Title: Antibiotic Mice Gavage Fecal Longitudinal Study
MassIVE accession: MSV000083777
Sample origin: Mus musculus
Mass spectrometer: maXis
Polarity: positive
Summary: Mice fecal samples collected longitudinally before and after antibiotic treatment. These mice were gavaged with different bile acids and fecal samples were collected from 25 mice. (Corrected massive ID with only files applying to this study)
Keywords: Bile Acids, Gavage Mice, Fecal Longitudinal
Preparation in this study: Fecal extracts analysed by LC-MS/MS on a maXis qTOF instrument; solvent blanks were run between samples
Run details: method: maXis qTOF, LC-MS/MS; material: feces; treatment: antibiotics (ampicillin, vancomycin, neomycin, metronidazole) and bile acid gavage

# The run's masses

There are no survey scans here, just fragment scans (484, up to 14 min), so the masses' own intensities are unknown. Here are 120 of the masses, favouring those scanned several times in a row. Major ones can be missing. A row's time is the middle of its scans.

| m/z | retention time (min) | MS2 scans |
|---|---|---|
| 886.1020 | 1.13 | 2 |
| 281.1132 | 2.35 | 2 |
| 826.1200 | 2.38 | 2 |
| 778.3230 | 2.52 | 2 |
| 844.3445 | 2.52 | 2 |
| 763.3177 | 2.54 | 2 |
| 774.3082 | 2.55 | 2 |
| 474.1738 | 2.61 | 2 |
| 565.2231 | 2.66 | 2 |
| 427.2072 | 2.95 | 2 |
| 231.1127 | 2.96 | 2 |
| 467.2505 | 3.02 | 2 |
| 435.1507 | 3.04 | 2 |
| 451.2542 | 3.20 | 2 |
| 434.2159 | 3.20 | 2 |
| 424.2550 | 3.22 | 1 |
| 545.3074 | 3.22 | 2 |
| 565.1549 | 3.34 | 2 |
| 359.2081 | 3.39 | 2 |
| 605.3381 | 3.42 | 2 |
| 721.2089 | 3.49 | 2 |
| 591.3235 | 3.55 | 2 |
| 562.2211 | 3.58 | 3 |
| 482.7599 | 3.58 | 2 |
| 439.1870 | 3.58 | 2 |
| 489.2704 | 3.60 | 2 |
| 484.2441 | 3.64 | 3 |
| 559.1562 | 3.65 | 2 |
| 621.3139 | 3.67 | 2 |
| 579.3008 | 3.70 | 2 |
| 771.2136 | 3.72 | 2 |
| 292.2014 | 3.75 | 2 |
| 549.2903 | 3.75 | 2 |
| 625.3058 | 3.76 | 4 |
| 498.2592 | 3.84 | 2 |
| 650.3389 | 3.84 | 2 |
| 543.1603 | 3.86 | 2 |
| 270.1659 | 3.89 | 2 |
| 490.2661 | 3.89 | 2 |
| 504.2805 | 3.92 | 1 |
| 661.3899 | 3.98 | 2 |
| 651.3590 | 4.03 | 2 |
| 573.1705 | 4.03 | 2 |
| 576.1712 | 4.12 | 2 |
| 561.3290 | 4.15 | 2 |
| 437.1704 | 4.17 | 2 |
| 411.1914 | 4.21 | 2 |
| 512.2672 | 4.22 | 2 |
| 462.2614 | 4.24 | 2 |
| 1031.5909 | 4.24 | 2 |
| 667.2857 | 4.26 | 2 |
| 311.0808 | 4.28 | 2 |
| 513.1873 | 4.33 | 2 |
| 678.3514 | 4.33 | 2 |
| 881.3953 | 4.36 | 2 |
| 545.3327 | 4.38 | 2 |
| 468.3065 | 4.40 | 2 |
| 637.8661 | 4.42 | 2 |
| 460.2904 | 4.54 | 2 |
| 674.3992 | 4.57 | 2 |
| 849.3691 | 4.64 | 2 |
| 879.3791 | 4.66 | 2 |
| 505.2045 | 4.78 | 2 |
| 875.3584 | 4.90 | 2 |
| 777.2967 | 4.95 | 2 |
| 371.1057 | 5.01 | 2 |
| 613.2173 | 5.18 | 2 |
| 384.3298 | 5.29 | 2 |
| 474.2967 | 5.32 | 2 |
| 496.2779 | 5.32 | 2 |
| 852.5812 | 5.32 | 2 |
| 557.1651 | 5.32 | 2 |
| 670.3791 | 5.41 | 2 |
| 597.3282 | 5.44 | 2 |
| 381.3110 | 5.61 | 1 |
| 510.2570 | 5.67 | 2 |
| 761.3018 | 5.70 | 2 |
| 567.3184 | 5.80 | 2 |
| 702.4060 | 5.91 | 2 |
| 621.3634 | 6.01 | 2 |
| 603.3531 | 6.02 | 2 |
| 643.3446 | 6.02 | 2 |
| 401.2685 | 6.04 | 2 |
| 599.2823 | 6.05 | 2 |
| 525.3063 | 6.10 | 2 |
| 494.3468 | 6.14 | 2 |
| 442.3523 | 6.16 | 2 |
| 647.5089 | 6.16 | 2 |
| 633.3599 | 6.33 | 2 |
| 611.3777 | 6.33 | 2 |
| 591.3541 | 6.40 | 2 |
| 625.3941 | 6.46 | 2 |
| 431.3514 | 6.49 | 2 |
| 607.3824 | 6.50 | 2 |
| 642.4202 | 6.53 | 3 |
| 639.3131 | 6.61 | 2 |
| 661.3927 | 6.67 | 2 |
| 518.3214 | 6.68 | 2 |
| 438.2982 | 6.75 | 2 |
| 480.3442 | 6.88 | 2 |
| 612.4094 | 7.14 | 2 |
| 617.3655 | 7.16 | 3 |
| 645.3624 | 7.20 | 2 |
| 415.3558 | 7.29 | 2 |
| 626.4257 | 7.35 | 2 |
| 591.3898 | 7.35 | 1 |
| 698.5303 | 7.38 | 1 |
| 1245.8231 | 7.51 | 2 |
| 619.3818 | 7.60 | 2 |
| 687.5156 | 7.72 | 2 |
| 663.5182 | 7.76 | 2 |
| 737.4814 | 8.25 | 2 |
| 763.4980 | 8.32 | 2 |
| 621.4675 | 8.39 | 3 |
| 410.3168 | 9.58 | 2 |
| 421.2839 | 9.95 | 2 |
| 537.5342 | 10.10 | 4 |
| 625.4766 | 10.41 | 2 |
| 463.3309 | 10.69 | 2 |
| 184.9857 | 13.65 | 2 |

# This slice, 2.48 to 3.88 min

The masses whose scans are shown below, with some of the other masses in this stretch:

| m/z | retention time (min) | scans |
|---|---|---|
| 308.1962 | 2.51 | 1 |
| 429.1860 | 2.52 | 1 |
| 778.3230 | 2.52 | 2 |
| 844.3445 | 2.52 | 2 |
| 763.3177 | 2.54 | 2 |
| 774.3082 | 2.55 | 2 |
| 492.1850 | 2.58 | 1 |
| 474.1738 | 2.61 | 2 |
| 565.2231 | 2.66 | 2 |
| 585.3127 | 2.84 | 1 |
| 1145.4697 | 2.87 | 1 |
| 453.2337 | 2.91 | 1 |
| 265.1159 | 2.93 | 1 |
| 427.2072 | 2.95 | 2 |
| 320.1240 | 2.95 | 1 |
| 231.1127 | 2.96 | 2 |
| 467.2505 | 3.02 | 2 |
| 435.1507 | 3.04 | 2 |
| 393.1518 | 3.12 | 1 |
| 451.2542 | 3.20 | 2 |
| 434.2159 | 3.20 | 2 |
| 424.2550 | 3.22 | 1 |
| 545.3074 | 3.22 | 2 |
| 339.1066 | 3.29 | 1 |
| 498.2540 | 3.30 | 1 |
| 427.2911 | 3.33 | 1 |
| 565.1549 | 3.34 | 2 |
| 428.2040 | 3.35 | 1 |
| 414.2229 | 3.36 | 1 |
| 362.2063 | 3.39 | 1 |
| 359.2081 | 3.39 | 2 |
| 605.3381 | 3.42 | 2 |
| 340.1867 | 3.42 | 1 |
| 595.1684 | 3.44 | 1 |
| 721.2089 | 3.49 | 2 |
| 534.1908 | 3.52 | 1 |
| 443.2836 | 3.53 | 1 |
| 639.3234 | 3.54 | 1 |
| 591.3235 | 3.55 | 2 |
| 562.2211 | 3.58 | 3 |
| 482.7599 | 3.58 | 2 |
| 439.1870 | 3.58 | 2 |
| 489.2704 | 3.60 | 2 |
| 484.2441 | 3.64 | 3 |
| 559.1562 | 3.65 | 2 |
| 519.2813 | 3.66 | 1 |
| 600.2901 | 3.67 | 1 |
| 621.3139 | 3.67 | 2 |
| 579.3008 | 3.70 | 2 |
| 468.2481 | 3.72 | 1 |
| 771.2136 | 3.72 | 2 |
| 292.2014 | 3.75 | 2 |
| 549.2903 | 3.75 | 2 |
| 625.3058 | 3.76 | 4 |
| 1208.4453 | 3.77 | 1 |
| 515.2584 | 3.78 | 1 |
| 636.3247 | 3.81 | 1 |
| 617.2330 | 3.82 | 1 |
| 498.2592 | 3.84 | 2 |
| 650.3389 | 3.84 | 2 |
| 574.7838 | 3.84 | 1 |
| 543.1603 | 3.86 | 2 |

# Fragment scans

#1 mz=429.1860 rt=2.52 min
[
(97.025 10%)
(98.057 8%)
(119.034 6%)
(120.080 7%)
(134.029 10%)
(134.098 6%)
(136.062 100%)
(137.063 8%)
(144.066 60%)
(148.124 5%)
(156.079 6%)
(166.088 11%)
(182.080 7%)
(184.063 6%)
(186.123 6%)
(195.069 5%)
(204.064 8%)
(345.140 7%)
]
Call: Fragments with one fitting formula: 144.066 C6H10NO3+, 120.080 C8H10N+.

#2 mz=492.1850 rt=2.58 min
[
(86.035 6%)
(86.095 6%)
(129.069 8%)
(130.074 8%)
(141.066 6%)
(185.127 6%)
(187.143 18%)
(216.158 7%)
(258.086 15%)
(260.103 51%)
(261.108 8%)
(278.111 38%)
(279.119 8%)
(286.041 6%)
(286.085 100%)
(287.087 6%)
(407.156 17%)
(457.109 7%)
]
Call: Tentative composition C20H26N7O8+. This ion alone may not settle the call.
Peak assignments: 86.095 C5H12N+; 129.069 C10H9+; 141.066 C6H9N2O2+; 187.143 C9H19N2O2+; 258.086 C13H12N3O3+; 260.103 C13H14N3O3+; 286.041 C8H8N5O7+; 407.156 C18H23N4O7+

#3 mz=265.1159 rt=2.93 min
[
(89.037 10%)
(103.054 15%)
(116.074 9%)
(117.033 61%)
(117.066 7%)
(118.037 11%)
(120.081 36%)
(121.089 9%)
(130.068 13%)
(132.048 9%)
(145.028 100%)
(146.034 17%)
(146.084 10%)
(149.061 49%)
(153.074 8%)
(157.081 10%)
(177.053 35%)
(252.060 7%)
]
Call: Fragments with one fitting formula: 120.081 C8H10N+, 103.054 C8H7+.

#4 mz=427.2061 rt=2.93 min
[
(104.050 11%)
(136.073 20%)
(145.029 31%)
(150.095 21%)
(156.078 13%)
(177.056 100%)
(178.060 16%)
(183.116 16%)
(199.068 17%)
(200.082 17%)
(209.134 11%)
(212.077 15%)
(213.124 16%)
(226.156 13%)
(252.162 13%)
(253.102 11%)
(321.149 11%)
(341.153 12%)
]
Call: C20H31N2O8+; most likely C20H30N2O8 as [M+H]+. No structure assigned. This scan alone may not settle the call.
Ranked candidates for C20H30N2O8 [M+H]+: COc1cc(C=CC(=O)NCCCCNCC(=O)C(O)C(O)C(O)CO)ccc1O (in silico) (0.17); something else (0.83)
Peak assignments: 104.050 C7H6N+; 177.056 C13H7N+•; 183.116 C14H15+; 200.082 C13H12O2+•; 212.077 C6H14NO7+; 252.162 C17H20N2+•; 253.102 C8H17N2O7+

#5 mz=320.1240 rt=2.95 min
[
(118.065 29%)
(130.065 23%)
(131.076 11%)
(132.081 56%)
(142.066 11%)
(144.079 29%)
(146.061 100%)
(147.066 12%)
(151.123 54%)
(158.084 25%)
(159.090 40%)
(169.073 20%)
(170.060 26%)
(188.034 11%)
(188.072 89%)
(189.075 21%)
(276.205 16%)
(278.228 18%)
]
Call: The ion is C15H18N3O5+. This scan alone may not settle the call.

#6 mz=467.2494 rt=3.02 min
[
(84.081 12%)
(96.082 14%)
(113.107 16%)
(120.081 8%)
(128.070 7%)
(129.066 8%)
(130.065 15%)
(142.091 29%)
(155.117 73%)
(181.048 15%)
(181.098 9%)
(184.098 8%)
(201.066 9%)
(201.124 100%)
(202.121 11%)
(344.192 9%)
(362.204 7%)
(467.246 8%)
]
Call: Fragments with one fitting formula: 130.065 C9H8N+, 120.081 C8H10N+, 113.107 C6H13N2+, 84.081 C5H10N+.

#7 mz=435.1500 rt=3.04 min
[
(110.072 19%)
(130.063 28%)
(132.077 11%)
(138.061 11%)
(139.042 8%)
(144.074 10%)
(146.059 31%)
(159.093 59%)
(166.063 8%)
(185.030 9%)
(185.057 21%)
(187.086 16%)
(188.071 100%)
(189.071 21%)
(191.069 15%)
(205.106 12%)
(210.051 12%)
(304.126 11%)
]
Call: Tentative composition C19H23N4O8+.
Ranked candidates for C19H22N4O8 [M+H]+: NC(CC(=O)O)C(=O)NC(CC(=O)O)C(=O)NC(Cc1c[nH]c2ccccc12)C(=O)O (0.22); NC(CC(C(=O)O)C(=O)O)C(=O)NCC(=O)NC(Cc1c[nH]c2ccccc12)C(=O)O (in silico) (0.04); NC(CC(=O)O)C(=O)NC(Cc1c[nH]c2ccccc12)C(=O)NC(CC(=O)O)C(=O)O (0.03); NCC(=O)NC(CC(C(=O)O)C(=O)O)C(=O)NC(Cc1c[nH]c2ccccc12)C(=O)O (in silico) (0.03); something else (0.68)
Peak assignments: 132.077 C4H10N3O2+; 185.057 C10H7N3O+•; 187.086 C11H11N2O+; 188.071 C11H10NO2+; 191.069 C11H11O3+; 205.106 C9H17O5+; 210.051 C8H8N3O4+

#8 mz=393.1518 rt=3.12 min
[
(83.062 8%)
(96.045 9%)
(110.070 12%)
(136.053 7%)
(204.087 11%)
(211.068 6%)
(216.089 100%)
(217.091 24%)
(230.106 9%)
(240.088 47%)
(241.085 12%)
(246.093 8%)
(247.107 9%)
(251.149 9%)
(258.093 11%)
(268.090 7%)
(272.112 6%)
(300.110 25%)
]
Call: Tentatively COC(=O)NC(C(=O)OC)C(O)Cc1c(C)nc2n(C)c3nc[nH]c3c(=O)n12 (C16H20N6O6, [M+H]+).
Ranked candidates for C16H20N6O6 [M+H]+: COC(=O)NC(C(=O)OC)C(O)Cc1c(C)nc2n(C)c3nc[nH]c3c(=O)n12 (0.50); something else (0.50)
Peak assignments: 110.070 C5H8N3+; 211.068 C4H11N4O6+; 216.089 C12H12N2O2+•; 240.088 C12H10N5O+; 247.107 C13H15N2O3+; 251.149 C12H19N4O2+

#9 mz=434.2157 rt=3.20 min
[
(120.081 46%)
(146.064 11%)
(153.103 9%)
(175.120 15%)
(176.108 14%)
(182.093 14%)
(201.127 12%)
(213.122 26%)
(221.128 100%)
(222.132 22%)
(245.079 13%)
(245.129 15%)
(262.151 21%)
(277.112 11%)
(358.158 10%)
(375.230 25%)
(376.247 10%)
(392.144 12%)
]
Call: Fragments with one fitting formula: 120.081 C8H10N+.

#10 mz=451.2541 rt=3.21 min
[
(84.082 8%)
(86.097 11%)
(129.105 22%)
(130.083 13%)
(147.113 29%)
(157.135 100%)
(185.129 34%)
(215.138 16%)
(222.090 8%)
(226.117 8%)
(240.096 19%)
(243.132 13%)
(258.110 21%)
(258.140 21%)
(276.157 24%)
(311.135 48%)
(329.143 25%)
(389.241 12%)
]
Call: Fragments with one fitting formula: 86.097 C5H12N+.

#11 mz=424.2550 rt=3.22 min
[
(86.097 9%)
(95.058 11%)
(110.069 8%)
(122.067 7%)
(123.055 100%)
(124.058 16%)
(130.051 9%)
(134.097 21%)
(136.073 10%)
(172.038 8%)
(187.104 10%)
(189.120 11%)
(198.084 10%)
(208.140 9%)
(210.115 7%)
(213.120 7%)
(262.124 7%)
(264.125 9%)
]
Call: Fragments with one fitting formula: 134.097 C9H12N+, 130.051 C5H8NO3+, 86.097 C5H12N+.

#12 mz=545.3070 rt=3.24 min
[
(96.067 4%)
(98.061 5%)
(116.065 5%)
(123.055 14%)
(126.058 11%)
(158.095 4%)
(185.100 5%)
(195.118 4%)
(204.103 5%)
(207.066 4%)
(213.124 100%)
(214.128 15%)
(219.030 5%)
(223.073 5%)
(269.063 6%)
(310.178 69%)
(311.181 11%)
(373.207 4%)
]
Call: C27H41N6O6+; most likely C27H40N6O6 as [M+H]+. No structure assigned.
Peak assignments: 123.055 C6H7N2O+; 213.124 C10H17N2O3+; 269.063 C8H9N6O5+; 310.178 C20H24NO2+; 373.207 C16H29N4O6+

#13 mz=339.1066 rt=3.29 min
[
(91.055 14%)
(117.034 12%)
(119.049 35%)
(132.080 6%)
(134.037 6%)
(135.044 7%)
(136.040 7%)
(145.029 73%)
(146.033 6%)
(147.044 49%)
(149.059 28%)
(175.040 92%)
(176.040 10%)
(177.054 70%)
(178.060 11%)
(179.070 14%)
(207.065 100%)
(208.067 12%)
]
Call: C16H19O8+; most likely C16H18O8 as [M+H]+. No structure assigned.
Ranked candidates for C16H18O8 [M+H]+: COc1cc(C=CC(=O)OCC2OC(=O)CC2O)cc(OC)c1O (in silico) (0.18); something else (0.82)
Peak assignments: 91.055 C7H7+; 119.049 C8H7O+; 135.044 C8H7O2+; 145.029 C9H5O2+; 147.044 C9H7O2+; 149.059 C9H9O2+; 177.054 C10H9O3+; 179.070 C10H11O3+; 207.065 C11H11O4+

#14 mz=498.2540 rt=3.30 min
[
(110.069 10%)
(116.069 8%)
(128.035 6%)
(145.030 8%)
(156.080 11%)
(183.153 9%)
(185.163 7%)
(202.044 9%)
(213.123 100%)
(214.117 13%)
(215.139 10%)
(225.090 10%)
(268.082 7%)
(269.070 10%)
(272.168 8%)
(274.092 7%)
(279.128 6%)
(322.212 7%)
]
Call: Fragments with one fitting formula: 156.080 C11H10N+, 128.035 C5H6NO3+.

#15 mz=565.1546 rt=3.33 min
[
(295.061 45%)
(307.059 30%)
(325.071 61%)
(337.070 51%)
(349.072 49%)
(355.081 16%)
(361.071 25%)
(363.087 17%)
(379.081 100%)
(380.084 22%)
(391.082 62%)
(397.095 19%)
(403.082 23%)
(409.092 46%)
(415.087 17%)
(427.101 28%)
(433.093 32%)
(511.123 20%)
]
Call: The ion is C26H29O14+. Likely class: Flavonoids.
Peak assignments: 295.061 C17H11O5+; 307.059 C18H11O5+; 325.071 C18H13O6+; 337.070 C19H13O6+; 355.081 C19H15O7+; 397.095 C14H21O13+; 403.082 C23H15O7+; 415.087 C17H19O12+; 427.101 C22H19O9+; 433.093 C24H17O8+; 511.123 C26H23O11+

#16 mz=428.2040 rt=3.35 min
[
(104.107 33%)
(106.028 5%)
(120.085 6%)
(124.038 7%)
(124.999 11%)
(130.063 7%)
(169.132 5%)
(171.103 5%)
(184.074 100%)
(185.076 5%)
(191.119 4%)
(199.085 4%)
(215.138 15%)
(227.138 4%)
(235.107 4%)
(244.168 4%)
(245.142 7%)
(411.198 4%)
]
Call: Probably LPC 9:1;O2, C17H34NO9P, as [M+H]+. This scan alone may not settle the call.
Peak assignments: 104.107 C5H14NO+; 106.028 C6H4NO+; 124.038 C6H6NO2+; 124.999 C2H6O4P+; 184.074 C5H15NO4P+; 235.107 C10H20O4P+; 244.168 C16H22NO+

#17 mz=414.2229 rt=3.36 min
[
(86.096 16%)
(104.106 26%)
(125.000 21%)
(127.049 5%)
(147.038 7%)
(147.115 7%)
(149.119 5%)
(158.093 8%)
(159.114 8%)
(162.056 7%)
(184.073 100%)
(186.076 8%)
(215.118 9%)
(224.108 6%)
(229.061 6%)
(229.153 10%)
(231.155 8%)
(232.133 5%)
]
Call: Tentatively the lipid LPC 9:0;O (C17H36NO8P, [M+H]+).
Peak assignments: 86.096 C5H12N+; 104.106 C5H14NO+; 125.000 C2H6O4P+; 184.073 C5H15NO4P+; 232.133 C14H18NO2+

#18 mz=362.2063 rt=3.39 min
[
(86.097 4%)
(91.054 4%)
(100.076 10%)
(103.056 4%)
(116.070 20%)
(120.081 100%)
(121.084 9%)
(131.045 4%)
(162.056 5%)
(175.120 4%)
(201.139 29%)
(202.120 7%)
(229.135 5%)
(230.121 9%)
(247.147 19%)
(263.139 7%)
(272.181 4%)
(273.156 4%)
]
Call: [M+H]+ of C19H27N3O4; a weak lead is Val-Phe-Pro, CC(C)C(N)C(=O)NC(Cc1ccccc1)C(=O)N1CCCC1C(=O)O or something close to it. Likely class: Carboxylic acids and derivatives.
Ranked candidates for C19H27N3O4 [M+H]+: Val-Phe-Pro, CC(C)C(N)C(=O)NC(Cc1ccccc1)C(=O)N1CCCC1C(=O)O (0.07); Phe-Val-Pro, CC(C)C(NC(=O)C(N)Cc1ccccc1)C(=O)N1CCCC1C(=O)O (0.05); something else (0.88)
Peak assignments: 116.070 C5H10NO2+; 120.081 C8H10N+; 201.139 C13H17N2+; 263.139 C14H19N2O3+

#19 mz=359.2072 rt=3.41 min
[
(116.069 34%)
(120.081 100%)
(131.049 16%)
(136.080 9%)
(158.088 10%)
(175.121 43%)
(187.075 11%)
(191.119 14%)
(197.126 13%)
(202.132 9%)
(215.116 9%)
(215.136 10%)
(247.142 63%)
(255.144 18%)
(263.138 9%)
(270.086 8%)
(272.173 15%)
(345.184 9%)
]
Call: Fragments with one fitting formula: 120.081 C8H10N+.

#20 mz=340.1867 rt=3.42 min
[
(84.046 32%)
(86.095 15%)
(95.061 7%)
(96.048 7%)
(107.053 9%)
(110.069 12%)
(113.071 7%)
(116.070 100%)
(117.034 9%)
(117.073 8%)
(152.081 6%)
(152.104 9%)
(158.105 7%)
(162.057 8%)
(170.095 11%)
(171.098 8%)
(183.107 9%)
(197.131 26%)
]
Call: C16H26N3O5+; most likely C16H25N3O5 as [M+H]+. No structure assigned.
Ranked candidates for C16H25N3O5 [M+H]+: CCC(C)C(NC(=O)C1CCC(=O)N1)C(=O)N1CCCC1C(=O)O (0.15); CC(C)CC(NC(=O)C1CCC(=O)N1)C(=O)N1CCCC1C(=O)O (0.12); something else (0.73)
Peak assignments: 113.071 C5H9N2O+; 116.070 C5H10NO2+; 117.034 C8H5O+; 152.081 C7H10N3O+; 170.095 C12H12N+; 197.131 C15H17+

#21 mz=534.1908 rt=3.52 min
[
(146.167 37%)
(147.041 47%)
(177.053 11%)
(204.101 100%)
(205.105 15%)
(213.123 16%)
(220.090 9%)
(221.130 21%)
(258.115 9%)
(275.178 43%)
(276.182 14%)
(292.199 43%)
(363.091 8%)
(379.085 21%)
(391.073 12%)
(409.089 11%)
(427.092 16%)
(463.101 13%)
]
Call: C25H32N3O8S+; most likely C25H31N3O8S as [M+H]+. No structure assigned.
Ranked candidates for C25H31N3O8S [M+H]+: O=C(C=Cc1ccc(O)cc1)NCCCCNCCCNC(=O)C=Cc1ccc(O)c(OS(=O)(=O)O)c1 (in silico) (0.12); O=C(C=Cc1ccc(O)cc1)NCCCCNCCCNC(=O)C=Cc1ccc(OS(=O)(=O)O)c(O)c1 (in silico) (0.05); something else (0.83)
Peak assignments: 147.041 C7H5N3O+•; 177.053 C8H7N3O2+•; 204.101 C12H14NO2+; 213.123 C10H17N2O3+; 220.090 C11H14N3S+; 221.130 C9H21N2O2S+; 258.115 C12H20NO3S+; 363.091 C18H19O6S+; 379.085 C18H19O7S+; 391.073 C18H17NO7S+•; 463.101 C20H21N3O8S+•

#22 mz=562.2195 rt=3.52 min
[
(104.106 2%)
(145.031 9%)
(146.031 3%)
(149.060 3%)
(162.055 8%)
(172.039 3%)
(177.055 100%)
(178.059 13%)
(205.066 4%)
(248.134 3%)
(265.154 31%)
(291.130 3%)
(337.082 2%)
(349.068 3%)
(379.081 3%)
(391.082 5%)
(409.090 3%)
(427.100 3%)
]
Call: C27H36N3O8S+; most likely C27H35N3O8S as [M+H]+. No structure assigned. Likely class: Cinnamic acids and derivatives.
Ranked candidates for C27H35N3O8S [M+H]+: COc1cc(C=CC(=O)NCCCCNC(=O)CC(SCC(N)C(=O)O)c2ccc(O)c(OC)c2)ccc1O (in silico) (0.17); something else (0.83)
Peak assignments: 145.031 C6H9O2S+; 162.055 C9H8NO2+; 177.055 C10H9O3+; 265.154 C14H21N2O3+

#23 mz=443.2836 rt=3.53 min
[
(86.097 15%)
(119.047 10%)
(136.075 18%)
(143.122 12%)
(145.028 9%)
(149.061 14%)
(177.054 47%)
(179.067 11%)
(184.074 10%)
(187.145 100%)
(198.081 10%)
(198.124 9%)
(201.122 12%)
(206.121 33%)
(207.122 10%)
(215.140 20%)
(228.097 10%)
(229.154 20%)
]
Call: Tentative composition C21H39N4O6+. This scan alone may not settle the call.
Peak assignments: 86.097 C5H12N+; 136.075 C8H10NO+; 145.028 C9H5O2+; 177.054 C10H9O3+; 187.145 C9H19N2O2+; 198.124 C9H16N3O2+; 201.122 C9H17N2O3+; 215.140 C13H17N3+•; 228.097 C9H14N3O4+; 229.154 C11H21N2O3+

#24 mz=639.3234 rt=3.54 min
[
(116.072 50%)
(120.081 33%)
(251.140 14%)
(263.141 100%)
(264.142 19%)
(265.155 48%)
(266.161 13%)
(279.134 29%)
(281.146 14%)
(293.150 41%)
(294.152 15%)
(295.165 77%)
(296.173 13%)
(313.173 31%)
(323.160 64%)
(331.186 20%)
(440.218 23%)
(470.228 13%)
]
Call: Tentative composition C30H47N4O11+.
Ranked candidates for C30H46N4O11 [M+H]+: CC(C)CC(NC(=O)C(NCC(=O)C(O)C(O)C(O)CO)C(C)O)C(=O)NC(Cc1ccccc1)C(=O)N1CCCC1C(=O)O (in silico) (0.11); CCC(C)C(NC(=O)C(NCC(=O)C(O)C(O)C(O)CO)C(C)O)C(=O)NC(Cc1ccccc1)C(=O)N1CCCC1C(=O)O (in silico) (0.06); something else (0.83)
Peak assignments: 120.081 C8H10N+; 251.140 C13H19N2O3+; 265.155 C14H21N2O3+; 266.161 C14H22N2O3+•; 279.134 C14H19N2O4+; 281.146 C9H21N4O6+; 293.150 C15H21N2O4+; 295.165 C15H23N2O4+; 296.173 C15H24N2O4+•; 323.160 C16H23N2O5+; 331.186 C15H27N2O6+; 440.218 C26H32O6+•

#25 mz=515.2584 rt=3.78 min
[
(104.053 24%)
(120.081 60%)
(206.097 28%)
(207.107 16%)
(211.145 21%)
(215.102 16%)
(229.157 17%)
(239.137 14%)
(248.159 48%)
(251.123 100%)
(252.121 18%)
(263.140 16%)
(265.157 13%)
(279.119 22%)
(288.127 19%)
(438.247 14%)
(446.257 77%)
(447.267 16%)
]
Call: Fragments with one fitting formula: 120.081 C8H10N+.

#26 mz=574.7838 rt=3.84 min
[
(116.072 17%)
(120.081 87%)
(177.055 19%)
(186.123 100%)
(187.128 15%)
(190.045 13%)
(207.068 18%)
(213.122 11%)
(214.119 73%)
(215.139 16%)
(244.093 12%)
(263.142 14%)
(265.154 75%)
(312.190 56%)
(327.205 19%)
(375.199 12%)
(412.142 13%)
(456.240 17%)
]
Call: Fragments with one fitting formula: 120.081 C8H10N+.

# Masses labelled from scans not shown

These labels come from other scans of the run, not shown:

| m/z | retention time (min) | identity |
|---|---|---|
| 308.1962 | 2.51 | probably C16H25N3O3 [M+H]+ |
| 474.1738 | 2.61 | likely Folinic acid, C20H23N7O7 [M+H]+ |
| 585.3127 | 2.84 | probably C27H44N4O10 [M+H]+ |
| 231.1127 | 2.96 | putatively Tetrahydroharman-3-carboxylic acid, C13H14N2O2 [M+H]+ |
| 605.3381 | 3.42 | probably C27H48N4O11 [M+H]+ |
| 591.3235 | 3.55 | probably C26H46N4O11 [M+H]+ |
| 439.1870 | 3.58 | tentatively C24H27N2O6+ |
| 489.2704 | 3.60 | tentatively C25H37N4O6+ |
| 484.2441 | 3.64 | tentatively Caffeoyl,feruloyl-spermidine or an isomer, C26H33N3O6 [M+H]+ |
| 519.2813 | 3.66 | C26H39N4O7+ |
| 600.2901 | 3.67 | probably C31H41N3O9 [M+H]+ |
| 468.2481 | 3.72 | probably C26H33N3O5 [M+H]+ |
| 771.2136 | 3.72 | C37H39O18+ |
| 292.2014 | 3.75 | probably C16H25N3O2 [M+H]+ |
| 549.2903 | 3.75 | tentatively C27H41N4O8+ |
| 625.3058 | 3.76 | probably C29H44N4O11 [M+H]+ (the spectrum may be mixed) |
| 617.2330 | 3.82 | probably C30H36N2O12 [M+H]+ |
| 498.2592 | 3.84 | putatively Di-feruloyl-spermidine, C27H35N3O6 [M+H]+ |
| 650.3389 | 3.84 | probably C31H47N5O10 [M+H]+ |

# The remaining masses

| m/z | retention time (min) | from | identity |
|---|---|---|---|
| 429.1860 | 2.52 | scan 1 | unlabelled |
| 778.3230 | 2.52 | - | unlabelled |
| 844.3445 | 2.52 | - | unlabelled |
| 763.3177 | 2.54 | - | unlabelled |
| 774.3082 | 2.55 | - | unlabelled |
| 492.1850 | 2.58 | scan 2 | tentatively C20H26N7O8+ |
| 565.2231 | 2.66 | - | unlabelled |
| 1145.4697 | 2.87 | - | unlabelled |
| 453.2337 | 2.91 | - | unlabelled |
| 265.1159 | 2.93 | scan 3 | unlabelled |
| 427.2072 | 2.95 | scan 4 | probably C20H30N2O8 [M+H]+ |
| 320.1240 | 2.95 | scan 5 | probably C15H18N3O5+ |
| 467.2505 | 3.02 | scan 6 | unlabelled |
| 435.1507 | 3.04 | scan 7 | tentatively C19H23N4O8+ |
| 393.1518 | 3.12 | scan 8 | tentatively COC(=O)NC(C(=O)OC)C(O)Cc1c(C)nc2n(C)c3nc[nH]c3c(=O)n12, C16H20N6O6 [M+H]+ |
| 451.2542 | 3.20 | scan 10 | unlabelled |
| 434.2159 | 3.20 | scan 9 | unlabelled |
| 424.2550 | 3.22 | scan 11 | unlabelled |
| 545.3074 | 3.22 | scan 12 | probably C27H40N6O6 [M+H]+ |
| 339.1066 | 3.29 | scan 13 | probably C16H18O8 [M+H]+ |
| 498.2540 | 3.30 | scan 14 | unlabelled |
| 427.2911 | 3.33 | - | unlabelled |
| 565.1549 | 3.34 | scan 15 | C26H29O14+ |
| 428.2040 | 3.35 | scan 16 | likely LPC 9:1;O2, C17H34NO9P [M+H]+ |
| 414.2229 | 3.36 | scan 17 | tentatively LPC 9:0;O, C17H36NO8P [M+H]+ |
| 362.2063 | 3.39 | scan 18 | tentatively Val-Phe-Pro or an isomer, C19H27N3O4 [M+H]+ |
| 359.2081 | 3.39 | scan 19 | unlabelled |
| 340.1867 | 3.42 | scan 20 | probably C16H25N3O5 [M+H]+ |
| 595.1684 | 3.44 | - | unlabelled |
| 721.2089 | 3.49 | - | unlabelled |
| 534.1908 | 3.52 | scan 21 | probably C25H31N3O8S [M+H]+ |
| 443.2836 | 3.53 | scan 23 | tentatively C21H39N4O6+ |
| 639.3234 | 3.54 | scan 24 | tentatively C30H47N4O11+ |
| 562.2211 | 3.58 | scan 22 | probably C27H35N3O8S [M+H]+ |
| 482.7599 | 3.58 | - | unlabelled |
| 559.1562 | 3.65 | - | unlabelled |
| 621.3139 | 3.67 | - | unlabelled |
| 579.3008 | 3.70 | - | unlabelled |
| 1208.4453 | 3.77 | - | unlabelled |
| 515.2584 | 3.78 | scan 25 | unlabelled |
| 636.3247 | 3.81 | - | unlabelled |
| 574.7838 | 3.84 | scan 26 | unlabelled |
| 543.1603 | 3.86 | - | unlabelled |